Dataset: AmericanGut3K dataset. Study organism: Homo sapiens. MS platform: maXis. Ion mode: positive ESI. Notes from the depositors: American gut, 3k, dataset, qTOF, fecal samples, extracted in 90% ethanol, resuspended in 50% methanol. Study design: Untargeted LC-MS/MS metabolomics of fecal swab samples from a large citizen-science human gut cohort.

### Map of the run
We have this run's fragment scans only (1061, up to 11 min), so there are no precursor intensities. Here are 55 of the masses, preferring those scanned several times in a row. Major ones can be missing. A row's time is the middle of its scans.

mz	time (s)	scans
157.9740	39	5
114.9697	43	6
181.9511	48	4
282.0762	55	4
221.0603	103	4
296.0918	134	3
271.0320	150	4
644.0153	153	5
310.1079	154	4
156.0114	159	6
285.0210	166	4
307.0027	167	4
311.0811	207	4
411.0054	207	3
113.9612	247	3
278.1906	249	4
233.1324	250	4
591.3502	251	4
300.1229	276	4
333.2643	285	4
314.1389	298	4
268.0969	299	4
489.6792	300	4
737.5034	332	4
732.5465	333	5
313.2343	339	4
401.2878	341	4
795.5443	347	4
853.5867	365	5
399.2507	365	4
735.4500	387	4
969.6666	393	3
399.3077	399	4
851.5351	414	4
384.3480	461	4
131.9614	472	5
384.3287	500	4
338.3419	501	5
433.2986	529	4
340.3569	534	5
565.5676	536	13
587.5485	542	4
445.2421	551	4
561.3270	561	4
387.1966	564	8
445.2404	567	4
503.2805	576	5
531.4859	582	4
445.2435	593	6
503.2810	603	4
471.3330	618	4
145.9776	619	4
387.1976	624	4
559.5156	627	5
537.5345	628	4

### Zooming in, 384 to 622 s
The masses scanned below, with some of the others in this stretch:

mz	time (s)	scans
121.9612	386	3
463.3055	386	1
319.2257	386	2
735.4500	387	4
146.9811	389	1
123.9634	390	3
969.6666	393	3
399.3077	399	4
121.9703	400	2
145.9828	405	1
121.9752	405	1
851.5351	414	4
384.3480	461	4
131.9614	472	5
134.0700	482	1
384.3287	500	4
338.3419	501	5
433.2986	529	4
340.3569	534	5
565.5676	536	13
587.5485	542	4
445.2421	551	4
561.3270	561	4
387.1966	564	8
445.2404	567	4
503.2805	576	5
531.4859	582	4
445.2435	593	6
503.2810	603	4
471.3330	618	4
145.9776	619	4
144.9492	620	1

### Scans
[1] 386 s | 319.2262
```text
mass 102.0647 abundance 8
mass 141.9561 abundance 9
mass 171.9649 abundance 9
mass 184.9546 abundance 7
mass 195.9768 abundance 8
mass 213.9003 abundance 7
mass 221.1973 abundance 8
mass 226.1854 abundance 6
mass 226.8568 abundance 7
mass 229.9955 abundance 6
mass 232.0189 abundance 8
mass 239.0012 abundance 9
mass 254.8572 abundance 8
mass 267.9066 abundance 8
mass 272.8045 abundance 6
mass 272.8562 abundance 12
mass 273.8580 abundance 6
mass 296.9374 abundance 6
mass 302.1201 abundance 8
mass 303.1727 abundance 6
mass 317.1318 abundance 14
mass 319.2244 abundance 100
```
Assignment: Tentative composition C20H31O3+. A better scan would help confirm this.

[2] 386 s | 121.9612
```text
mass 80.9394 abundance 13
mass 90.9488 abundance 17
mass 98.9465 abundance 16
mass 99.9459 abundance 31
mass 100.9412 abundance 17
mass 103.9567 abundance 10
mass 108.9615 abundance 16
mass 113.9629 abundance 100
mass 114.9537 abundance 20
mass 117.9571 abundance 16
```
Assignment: Likely inorganic or metal-containing ion. A better scan would help confirm this.

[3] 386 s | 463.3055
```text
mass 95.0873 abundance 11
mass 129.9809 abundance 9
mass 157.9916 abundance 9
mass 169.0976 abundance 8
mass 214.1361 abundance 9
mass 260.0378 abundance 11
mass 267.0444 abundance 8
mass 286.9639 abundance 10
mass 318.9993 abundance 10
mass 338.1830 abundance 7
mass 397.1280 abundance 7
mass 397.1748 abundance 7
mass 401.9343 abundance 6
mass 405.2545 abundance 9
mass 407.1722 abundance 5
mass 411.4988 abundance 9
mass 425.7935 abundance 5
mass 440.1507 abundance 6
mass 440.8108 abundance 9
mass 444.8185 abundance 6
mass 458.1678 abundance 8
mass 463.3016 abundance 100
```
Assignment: Tentative composition C25H44NaO6+. This ion alone may not settle the call.

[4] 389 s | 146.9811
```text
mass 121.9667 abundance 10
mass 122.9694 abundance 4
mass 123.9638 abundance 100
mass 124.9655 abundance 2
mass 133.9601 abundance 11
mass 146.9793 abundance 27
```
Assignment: Likely inorganic or metal-containing ion.

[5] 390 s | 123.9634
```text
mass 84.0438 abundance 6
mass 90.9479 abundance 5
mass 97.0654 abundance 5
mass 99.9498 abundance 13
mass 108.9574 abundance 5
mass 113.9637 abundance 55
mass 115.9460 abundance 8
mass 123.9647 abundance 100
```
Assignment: Likely inorganic or metal-containing ion.

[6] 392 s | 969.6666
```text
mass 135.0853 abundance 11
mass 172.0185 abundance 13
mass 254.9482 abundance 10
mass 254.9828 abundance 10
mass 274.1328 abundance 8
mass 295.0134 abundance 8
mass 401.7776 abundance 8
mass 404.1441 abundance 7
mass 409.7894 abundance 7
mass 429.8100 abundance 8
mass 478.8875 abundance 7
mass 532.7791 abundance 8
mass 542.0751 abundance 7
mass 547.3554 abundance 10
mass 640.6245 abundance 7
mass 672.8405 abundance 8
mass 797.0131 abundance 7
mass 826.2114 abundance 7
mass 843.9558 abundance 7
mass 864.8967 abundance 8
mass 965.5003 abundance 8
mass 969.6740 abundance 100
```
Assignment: Composition C48H98NaO17+; not identified further. This ion alone may not settle the call.

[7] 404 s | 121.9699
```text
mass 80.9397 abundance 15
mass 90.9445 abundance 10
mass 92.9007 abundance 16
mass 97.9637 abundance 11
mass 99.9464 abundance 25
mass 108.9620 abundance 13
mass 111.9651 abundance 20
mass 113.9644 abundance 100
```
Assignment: Likely inorganic or metal-containing ion.

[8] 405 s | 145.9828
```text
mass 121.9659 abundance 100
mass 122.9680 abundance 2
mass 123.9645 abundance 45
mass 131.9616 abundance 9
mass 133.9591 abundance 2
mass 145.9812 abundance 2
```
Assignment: Likely inorganic or metal-containing ion.

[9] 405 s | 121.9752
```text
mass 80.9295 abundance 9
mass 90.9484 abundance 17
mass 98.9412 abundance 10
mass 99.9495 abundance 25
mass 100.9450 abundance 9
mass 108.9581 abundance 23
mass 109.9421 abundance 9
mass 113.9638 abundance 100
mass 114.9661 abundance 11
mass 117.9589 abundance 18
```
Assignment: Likely inorganic or metal-containing ion.

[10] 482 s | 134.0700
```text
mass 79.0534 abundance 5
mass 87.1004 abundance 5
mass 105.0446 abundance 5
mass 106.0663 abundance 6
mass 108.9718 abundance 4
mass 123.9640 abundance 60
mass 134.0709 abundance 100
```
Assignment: No annotation.

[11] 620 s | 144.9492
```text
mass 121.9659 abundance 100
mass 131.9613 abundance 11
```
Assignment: Likely inorganic or metal-containing ion.

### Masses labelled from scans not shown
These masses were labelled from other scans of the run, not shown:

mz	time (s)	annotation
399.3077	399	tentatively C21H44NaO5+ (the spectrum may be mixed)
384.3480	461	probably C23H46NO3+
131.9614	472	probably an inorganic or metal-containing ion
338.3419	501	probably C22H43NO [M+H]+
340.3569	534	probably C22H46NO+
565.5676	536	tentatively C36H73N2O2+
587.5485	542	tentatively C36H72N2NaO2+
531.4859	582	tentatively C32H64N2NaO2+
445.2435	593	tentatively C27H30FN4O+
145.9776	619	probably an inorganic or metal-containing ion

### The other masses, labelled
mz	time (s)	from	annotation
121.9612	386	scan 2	probably an inorganic or metal-containing ion
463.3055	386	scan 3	tentatively C25H44NaO6+
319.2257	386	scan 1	tentatively C20H31O3+
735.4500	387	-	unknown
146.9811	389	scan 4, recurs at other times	probably an inorganic or metal-containing ion (perhaps background, or a peak's tail)
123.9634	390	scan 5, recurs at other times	probably an inorganic or metal-containing ion (perhaps background, or a peak's tail)
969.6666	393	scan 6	probably C48H98NaO17+
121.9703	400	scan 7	probably an inorganic or metal-containing ion
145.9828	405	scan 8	probably an inorganic or metal-containing ion
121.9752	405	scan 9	probably an inorganic or metal-containing ion
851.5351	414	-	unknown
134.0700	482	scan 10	unknown
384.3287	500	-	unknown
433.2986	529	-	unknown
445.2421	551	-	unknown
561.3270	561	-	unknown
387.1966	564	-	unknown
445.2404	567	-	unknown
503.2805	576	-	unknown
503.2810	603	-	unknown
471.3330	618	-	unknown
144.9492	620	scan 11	probably an inorganic or metal-containing ion